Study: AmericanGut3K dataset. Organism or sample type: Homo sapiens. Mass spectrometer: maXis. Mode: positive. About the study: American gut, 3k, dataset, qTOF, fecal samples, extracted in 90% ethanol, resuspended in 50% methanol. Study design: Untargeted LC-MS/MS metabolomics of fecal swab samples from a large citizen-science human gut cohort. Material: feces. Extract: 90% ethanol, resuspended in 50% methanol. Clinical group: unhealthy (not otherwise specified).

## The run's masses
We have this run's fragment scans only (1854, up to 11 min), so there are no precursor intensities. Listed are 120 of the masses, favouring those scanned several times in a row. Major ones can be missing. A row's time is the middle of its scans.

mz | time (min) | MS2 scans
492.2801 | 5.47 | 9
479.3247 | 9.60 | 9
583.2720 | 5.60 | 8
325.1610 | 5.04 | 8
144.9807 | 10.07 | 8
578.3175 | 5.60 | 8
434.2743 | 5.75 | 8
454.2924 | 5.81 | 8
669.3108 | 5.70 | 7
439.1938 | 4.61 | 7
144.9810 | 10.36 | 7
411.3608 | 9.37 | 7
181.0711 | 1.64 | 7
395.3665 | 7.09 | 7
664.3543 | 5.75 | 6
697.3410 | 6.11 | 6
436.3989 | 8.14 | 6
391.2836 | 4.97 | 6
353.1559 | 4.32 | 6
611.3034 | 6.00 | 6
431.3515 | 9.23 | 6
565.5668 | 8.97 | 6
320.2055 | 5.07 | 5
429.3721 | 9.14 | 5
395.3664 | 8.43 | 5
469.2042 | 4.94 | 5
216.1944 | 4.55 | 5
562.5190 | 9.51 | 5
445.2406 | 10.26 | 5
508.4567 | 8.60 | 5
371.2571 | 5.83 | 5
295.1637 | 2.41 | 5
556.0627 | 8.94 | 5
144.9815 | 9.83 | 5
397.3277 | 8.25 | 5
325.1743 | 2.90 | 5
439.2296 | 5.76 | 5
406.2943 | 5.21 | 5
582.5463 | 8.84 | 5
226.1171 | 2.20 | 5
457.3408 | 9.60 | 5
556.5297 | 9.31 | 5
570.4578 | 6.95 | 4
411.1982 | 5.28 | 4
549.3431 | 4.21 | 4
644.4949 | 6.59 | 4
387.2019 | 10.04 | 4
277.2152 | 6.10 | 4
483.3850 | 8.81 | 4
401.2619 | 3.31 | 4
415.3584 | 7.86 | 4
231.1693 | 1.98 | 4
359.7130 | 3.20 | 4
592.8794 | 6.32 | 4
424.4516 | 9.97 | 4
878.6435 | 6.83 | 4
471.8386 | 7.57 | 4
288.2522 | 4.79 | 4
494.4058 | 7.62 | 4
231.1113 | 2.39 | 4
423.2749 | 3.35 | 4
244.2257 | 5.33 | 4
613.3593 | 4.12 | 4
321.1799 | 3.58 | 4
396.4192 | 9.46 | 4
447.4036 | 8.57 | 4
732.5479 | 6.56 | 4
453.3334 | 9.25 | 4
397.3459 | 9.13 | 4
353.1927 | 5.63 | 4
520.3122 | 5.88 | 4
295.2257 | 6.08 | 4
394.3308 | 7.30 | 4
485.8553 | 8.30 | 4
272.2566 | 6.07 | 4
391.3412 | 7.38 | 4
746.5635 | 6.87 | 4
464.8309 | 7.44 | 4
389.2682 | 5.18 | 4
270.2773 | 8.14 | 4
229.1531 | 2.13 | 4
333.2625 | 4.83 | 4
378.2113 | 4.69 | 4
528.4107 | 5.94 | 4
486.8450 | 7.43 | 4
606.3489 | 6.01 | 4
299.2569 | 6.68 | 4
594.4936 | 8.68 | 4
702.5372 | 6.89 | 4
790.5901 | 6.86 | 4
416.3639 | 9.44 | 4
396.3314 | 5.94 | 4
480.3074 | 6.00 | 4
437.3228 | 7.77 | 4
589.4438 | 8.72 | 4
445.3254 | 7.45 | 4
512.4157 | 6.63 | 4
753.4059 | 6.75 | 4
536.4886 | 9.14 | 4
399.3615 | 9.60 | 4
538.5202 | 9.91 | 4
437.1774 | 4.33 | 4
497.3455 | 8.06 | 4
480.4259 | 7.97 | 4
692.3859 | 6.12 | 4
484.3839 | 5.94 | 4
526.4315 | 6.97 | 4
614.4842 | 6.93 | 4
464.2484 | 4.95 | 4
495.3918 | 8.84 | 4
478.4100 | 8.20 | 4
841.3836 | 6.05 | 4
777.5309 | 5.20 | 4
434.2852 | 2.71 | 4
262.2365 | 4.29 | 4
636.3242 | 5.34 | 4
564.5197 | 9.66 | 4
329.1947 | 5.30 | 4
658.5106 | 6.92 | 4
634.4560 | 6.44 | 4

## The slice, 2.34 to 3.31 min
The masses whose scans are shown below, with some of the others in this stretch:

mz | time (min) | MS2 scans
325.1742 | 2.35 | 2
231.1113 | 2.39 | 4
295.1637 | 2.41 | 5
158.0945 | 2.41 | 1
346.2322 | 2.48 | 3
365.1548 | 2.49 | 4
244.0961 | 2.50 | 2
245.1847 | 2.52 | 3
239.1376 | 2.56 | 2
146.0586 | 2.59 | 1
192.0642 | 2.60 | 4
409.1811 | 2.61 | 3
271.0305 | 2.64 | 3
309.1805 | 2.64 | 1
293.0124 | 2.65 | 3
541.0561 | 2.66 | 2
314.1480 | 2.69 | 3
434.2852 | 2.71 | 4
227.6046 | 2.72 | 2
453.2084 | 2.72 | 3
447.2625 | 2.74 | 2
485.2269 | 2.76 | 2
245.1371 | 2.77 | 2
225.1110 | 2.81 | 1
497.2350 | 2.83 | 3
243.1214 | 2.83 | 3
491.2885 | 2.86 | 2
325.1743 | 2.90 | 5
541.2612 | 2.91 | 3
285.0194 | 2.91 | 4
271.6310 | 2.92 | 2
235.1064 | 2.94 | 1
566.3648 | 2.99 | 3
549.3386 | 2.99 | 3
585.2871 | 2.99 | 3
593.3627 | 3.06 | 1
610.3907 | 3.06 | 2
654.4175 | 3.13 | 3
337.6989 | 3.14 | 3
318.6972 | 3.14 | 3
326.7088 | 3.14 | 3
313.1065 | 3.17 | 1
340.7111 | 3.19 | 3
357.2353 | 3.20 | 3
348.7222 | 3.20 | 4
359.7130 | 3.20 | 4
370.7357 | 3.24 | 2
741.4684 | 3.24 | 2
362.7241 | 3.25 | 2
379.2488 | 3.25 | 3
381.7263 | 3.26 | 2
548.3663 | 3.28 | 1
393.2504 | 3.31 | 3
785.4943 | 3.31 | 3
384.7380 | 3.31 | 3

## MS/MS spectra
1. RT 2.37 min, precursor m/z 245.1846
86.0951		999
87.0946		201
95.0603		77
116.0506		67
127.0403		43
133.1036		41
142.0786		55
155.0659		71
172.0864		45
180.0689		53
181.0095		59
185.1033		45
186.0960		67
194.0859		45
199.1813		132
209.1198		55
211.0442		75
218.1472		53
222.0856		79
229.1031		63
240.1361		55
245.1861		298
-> C12H25N2O3+; most likely C12H24N2O3 as [M+H]+. No structure assigned.
Assigned peaks:
  86.0951: C5H12N+ loss of C7H13NO3
  95.0603: C5H7N2+
  245.1861: C12H25N2O3+ precursor
Candidates for C12H24N2O3 [M+H]+, with the chance of each:
  H-Leu-Ile-OH, CCC(C)C(NC(=O)C(N)CC(C)C)C(=O)O 12%
  Leucylleucine, CC(C)CC(N)C(=O)NC(CC(C)C)C(=O)O 11%
  H-Ile-Leu-OH, CCC(C)C(N)C(=O)NC(CC(C)C)C(=O)O 4%
  not listed 73%

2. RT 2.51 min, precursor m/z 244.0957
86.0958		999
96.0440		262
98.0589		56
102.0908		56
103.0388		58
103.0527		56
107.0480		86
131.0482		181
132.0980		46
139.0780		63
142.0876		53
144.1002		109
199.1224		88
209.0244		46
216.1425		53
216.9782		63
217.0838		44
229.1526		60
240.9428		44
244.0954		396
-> Tentative composition C14H14NO3+.

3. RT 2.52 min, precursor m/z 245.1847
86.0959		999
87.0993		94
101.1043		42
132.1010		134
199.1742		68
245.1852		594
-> C12H25N2O3+; most likely C12H24N2O3 as [M+H]+. No structure assigned. Likely class: Carboxylic acids and derivatives. This scan alone may not settle the call.
Assigned peaks:
  86.0959: C5H12N+ loss of C7H13NO3
  132.1010: C6H14NO2+ loss of C6H11NO
  245.1852: C12H25N2O3+ precursor
Candidates for C12H24N2O3 [M+H]+, with the chance of each:
  Leucylleucine, CC(C)CC(N)C(=O)NC(CC(C)C)C(=O)O 21%
  H-Leu-Ile-OH, CCC(C)C(NC(=O)C(N)CC(C)C)C(=O)O 6%
  H-Ile-Leu-OH, CCC(C)C(N)C(=O)NC(CC(C)C)C(=O)O 4%
  not listed 69%

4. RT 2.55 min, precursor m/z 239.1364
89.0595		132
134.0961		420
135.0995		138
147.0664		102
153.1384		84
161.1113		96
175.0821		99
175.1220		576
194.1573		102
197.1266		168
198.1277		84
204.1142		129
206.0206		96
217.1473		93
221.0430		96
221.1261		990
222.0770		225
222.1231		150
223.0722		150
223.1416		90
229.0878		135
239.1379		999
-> Tentative composition C12H19N2O3+. This scan alone may not settle the call.
Assigned peaks:
  134.0961: C9H12N+ loss of C3H7NO3
  147.0664: C9H9NO+•
  153.1384: C9H17N2+ loss of C3H2O3
  175.1220: C11H15N2+ loss of CH2O2 + H2O
  197.1266: C10H17N2O2+ loss of C2H2O
  221.1261: C12H17N2O2+ loss of H2O
  239.1379: C12H19N2O3+ precursor

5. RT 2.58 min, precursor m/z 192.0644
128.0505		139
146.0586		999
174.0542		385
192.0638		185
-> Ion formula C10H10NO3+; adduct and structure open. Likely class: Indoles and derivatives.
Assigned peaks:
  146.0586: C9H8NO+ loss of CH2O2
  174.0542: C10H8NO2+ loss of H2O
  192.0638: C10H10NO3+ precursor

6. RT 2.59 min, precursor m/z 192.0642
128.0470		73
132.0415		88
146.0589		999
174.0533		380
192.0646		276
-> Likely (2-oxo-2,3-dihydro-1H-indol-3-yl)acetic acid, O=C(O)CC1C(O)=Nc2ccccc21 (C10H9NO3, [M+H]+). Likely class: Indoles and derivatives.
Assigned peaks:
  146.0589: C9H8NO+ loss of CH2O2
  174.0533: C10H8NO2+ loss of H2O
  192.0646: C10H10NO3+ precursor
Candidates for C10H9NO3 [M+H]+, with the chance of each:
  (2-oxo-2,3-dihydro-1H-indol-3-yl)acetic acid, O=C(O)CC1C(O)=Nc2ccccc21 78%
  4-hydroxy-1,2-dihydroquinoline-2-carboxylic acid, O=C(O)C1C=C(O)c2ccccc2N1 3%
  not listed 19%

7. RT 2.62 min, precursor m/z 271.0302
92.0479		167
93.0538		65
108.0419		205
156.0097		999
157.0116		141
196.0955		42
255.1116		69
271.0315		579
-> [M+H]+ of C9H10N4O2S2; best candidate, uncertain: sulfamethizole, Cc1nnc(NS(=O)(=O)c2ccc(N)cc2)s1. This scan alone may not settle the call.
Assigned peaks:
  92.0479: C6H6N+ loss of C3H5N3O2S2
  108.0419: C4H4N4+•
  156.0097: C6H6NO2S+ loss of C3H5N3S
  271.0315: C9H11N4O2S2+ precursor
Candidates for C9H10N4O2S2 [M+H]+, with the chance of each:
  sulfamethizole, Cc1nnc(NS(=O)(=O)c2ccc(N)cc2)s1 61%
  not listed 39%

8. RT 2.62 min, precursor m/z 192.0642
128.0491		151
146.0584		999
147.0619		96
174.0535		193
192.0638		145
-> Ion formula C10H10NO3+; adduct and structure open. Likely class: Indoles and derivatives.
Assigned peaks:
  128.0491: C9H6N+ loss of CH2O2 + H2O
  146.0584: C9H8NO+ loss of CH2O2
  174.0535: C10H8NO2+ loss of H2O
  192.0638: C10H10NO3+ precursor

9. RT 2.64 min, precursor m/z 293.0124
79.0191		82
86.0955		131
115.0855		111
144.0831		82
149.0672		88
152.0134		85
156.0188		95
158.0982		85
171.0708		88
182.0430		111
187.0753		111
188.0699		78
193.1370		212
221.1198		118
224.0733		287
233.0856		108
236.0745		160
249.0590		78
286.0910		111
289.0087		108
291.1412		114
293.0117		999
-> Elutes with scan 7, and the two masses fit one molecule, C9H10N4O2S2, as [M+H]+ there and [M+Na]+ here. That would make the ion C9H10N4NaO2S2+.

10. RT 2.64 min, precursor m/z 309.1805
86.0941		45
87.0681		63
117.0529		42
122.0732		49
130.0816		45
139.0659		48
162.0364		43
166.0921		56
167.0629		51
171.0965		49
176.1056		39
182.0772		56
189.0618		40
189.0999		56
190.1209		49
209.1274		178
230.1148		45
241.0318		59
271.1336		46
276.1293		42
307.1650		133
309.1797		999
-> Tentative composition C16H25N2O4+. This scan alone may not settle the call.

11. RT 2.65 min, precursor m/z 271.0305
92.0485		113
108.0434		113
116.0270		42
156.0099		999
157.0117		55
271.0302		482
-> sulfamethizole, C9H10N4O2S2, [M+H]+, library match (level 2). SMILES O=S(=O)(Nc1nnc(C)s1)c1ccc(N)cc1 Regioisomers cannot be ruled out by MS2.
Assigned peaks:
  92.0485: C6H6N+ (piece *c1ccc(N)cc1)
  108.0434: C6H6NO+ loss of C3H5N3OS2
  116.0270: C3H6N3S+ loss of C6H5NO2S
  156.0099: C6H6NO2S+ (piece *S(=O)(=O)c1ccc(N)cc1)
  271.0302: C9H11N4O2S2+ precursor

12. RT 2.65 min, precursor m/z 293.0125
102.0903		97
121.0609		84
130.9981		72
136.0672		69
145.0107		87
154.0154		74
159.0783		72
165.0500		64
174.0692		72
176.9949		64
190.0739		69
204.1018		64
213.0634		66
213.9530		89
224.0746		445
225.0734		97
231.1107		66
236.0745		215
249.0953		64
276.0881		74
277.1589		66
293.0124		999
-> Elutes with scan 11, and together they fit one molecule, C9H10N4O2S2, as [M+H]+ there and [M+Na]+ here. The ion is then C9H10N4NaO2S2+.

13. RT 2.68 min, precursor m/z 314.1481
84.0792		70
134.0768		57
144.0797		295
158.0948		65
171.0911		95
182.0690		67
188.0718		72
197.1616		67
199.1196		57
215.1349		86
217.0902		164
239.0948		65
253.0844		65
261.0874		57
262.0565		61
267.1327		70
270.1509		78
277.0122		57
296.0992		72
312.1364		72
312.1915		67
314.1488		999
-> Tentative composition C17H20N3O3+.

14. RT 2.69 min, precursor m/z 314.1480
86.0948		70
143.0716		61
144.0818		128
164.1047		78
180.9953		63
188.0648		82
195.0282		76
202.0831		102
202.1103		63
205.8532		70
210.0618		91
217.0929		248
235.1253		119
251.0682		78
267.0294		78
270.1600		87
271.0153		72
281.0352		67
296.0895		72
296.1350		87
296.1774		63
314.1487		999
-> Fragments with one fitting formula: 86.0948 C5H12N+. No confident formula. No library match.

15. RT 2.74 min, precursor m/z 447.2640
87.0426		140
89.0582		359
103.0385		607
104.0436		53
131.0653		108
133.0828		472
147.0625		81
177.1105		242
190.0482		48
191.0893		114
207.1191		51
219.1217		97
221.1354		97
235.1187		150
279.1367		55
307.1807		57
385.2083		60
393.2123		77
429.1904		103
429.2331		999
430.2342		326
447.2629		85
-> Fragments with one fitting formula: 103.0385 C4H7O3+, 89.0582 C4H9O2+, 87.0426 C4H7O2+. No confident formula. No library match.

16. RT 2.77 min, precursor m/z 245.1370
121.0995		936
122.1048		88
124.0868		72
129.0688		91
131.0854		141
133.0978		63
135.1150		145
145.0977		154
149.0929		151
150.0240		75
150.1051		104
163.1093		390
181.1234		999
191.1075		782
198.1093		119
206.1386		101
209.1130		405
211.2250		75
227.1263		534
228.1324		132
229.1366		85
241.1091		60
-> Ion formula C12H21O5+; adduct and structure open. Another ion of the same compound would help confirm this.

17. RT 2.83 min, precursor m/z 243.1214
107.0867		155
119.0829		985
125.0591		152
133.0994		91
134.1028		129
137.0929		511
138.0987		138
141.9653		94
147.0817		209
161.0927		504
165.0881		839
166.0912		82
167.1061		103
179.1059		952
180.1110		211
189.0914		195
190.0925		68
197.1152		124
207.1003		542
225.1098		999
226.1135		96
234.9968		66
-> Ion formula C12H19O5+; adduct and structure open. Another ion of the same compound would help confirm this.

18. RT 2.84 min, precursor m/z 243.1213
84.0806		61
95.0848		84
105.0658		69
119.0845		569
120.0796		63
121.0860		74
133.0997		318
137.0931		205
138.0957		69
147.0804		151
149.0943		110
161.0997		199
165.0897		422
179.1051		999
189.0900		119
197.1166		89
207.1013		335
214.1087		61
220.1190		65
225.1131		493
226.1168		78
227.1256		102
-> C12H19O5+; most likely C12H18O5 as [M+H]+. No structure assigned.
Assigned peaks:
  95.0848: C7H11+ loss of C5H8O5
  119.0845: C9H11+ loss of C3H8O5
  133.0997: C10H13+ loss of C2H6O5
  147.0804: C10H11O+
  149.0943: C10H13O+ loss of C2H6O4
  165.0897: C10H13O2+ loss of C2H6O3
  179.1051: C11H15O2+ loss of CH2O2 + H2O
  189.0900: C12H13O2+ loss of 3 H2O
  197.1166: C11H17O3+ loss of CH2O2
  207.1013: C12H15O3+ loss of 2 H2O
Candidates for C12H18O5 [M+H]+, with the chance of each:
  O=C(O)CCC12CCCCC1(O)OC(=O)CC2 10%
  O=C(O)CCC1(CCC(=O)O)CCCCC1=O 9%
  O=C(O)CCCCC1C(=O)CCC1CC(=O)O (in silico) 7%
  CC1CCC(CC(=O)O)C(CCC(=O)O)C1=O 5%
  3-[3-(2-carboxyethyl)-2-oxocyclohexyl]propanoic acid, O=C(O)CCC1CCCC(CCC(=O)O)C1=O 4%
  not listed 65%

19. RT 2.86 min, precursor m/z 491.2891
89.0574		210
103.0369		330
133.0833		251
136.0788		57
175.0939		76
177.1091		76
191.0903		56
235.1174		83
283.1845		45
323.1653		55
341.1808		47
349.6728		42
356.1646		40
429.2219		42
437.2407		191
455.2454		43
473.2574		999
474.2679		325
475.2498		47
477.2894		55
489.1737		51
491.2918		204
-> Tentative composition C28H44O5P+. The call may need more than this one scan. Much of the strong signal is not assigned to this ion.

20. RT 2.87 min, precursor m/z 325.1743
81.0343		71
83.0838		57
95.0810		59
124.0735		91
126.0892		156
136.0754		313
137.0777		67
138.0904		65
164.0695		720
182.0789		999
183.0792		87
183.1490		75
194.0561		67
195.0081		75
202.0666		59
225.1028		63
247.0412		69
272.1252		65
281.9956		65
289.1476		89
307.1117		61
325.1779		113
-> Tentative composition C16H25N2O5+.
Assigned peaks:
  136.0754: C8H10NO+ loss of C8H15NO4
  138.0904: C8H12NO+ loss of C8H13NO4
  164.0695: C9H10NO2+ loss of C7H15NO3
  182.0789: C9H12NO3+ loss of C7H13NO2
  183.1490: C10H19N2O+ loss of C6H6O4
  272.1252: C16H18NO3+ loss of 2 H2O + NH3

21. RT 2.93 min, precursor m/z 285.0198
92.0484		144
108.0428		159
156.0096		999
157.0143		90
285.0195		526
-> C10H9ClN4O2S, seen as [M+H]+; assigned to Sulfachloropyridazine, Nc1ccc(S(=O)(=O)Nc2ccc(Cl)nn2)cc1. Likely class: Benzene and substituted derivatives.
Assigned peaks:
  92.0484: C6H6N+ (piece *c1ccc(N)cc1)
  108.0428: C6H6NO+ loss of C4H4ClN3OS
  156.0096: C6H6NO2S+ (piece *S(=O)(=O)c1ccc(N)cc1)
  285.0195: C10H10ClN4O2S+ precursor
Candidates for C10H9ClN4O2S [M+H]+, with the chance of each:
  Sulfachloropyridazine, Nc1ccc(S(=O)(=O)Nc2ccc(Cl)nn2)cc1 90%
  Sulfaclozine, Nc1ccc(S(=O)(=O)Nc2cncc(Cl)n2)cc1 4%
  not listed 6%

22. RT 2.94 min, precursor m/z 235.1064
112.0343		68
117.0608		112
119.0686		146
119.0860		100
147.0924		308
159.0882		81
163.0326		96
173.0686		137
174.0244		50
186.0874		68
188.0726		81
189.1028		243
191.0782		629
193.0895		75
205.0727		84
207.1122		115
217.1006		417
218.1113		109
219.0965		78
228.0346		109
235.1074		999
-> Ion formula C12H15N2O3+; adduct and structure open. This scan alone may not settle the call.

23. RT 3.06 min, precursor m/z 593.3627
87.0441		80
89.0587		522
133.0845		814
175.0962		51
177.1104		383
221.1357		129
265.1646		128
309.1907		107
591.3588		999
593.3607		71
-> Fragments with one fitting formula: 89.0587 C4H9O2+, 87.0441 C4H7O2+. No confident formula. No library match.

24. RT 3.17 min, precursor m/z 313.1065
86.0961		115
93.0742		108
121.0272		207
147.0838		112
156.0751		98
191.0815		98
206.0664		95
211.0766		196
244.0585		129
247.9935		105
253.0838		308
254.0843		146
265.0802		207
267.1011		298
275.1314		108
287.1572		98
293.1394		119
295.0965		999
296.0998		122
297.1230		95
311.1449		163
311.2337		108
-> Precursor loses H2O to 295.0965, CH2O2 to 267.1011, C2H4O2 to 253.0838. Fragments with one fitting formula: 156.0751 C6H10N3O2+, 86.0961 C5H12N+. No confident formula. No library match.

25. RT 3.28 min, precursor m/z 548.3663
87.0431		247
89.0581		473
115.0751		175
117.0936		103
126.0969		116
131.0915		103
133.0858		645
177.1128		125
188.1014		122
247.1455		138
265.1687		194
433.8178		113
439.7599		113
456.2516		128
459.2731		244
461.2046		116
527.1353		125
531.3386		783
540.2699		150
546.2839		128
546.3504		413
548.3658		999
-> Precursor loses NH3 to 531.3386. Fragments with one fitting formula: 133.0858 C6H13O3+, 115.0751 C6H11O2+, 89.0581 C4H9O2+, 87.0431 C4H7O2+. Tentative formulas, best first: C30H50N3O6+ 0.49. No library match.

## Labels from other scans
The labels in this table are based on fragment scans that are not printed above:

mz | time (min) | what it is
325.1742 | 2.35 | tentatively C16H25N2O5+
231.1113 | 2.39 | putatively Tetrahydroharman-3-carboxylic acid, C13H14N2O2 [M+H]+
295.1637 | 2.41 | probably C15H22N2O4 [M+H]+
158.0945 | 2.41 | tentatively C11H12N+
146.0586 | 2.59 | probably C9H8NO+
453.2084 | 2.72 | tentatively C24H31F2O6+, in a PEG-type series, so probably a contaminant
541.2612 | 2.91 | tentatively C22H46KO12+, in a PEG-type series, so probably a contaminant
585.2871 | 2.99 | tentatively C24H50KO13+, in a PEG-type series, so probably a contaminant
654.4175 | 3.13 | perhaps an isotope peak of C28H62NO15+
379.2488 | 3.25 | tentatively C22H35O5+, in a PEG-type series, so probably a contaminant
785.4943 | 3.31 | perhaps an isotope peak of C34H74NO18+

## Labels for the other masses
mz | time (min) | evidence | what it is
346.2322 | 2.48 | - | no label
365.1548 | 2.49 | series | likely an ethoxylated polymer, one of a series with steps of C2H4O
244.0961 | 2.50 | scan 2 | tentatively C14H14NO3+
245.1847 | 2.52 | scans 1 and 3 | probably C12H24N2O3 [M+H]+
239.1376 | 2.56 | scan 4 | tentatively C12H19N2O3+
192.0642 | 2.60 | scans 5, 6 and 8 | likely (2-oxo-2,3-dihydro-1H-indol-3-yl)acetic acid, C10H9NO3 [M+H]+
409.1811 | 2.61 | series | likely an ethoxylated polymer, one of a series with steps of C2H4O
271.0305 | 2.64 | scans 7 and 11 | putatively sulfamethizole, C9H10N4O2S2 [M+H]+, often an added standard
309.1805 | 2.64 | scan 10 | tentatively C16H25N2O4+
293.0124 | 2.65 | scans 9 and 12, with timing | probably [M+Na]+ of the molecule that gives 271.0305 (putatively sulfamethizole), often an added standard
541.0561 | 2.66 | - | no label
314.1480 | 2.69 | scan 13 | tentatively C17H20N3O3+
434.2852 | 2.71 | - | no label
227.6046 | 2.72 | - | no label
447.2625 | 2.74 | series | likely an ethoxylated polymer, one of a series with steps of C2H4O
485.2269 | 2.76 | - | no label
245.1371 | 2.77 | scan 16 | probably C12H21O5+
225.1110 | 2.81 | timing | probably [M+H-H2O]+ of the molecule that gives 243.1214 (C12H18O5)
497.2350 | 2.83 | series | likely an ethoxylated polymer, one of a series with steps of C2H4O
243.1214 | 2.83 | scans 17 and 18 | probably C12H18O5 [M+H]+
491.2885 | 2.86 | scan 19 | tentatively C28H44O5P+ (the spectrum may be mixed), in a PEG-type series, so probably a contaminant
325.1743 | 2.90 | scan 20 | tentatively C16H25N2O5+
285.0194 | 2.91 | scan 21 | Sulfachloropyridazine, C10H9ClN4O2S [M+H]+, often an added standard
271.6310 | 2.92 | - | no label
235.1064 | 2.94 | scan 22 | probably C12H15N2O3+
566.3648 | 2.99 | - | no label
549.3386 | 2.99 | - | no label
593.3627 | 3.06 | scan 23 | no label
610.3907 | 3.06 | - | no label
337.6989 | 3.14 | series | likely an ethoxylated polymer, one of a series with steps of C2H4O
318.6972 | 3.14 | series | likely an ethoxylated polymer, one of a series with steps of C2H4O
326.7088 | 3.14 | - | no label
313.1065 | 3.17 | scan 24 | no label
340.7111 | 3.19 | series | likely an ethoxylated polymer, one of a series with steps of C2H4O
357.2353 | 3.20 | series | likely an ethoxylated polymer, one of a series with steps of C2H4O
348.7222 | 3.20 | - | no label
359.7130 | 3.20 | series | likely an ethoxylated polymer, one of a series with steps of C2H4O
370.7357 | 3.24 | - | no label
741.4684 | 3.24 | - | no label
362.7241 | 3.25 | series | likely an ethoxylated polymer, one of a series with steps of C2H4O
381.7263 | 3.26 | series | likely an ethoxylated polymer, one of a series with steps of C2H4O
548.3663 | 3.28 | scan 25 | no label
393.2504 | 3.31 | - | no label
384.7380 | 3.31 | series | likely an ethoxylated polymer, one of a series with steps of C2H4O

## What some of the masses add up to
- At 2.64 min, 2 masses probably come from one molecule, putatively sulfamethizole (C9H10N4O2S2), often an added standard: 271.0305 [M+H]+ and 293.0124 [M+Na]+.
- At 2.83 min, 2 masses probably come from one molecule, C12H18O5: 243.1214 [M+H]+ and 225.1110 [M+H-H2O]+.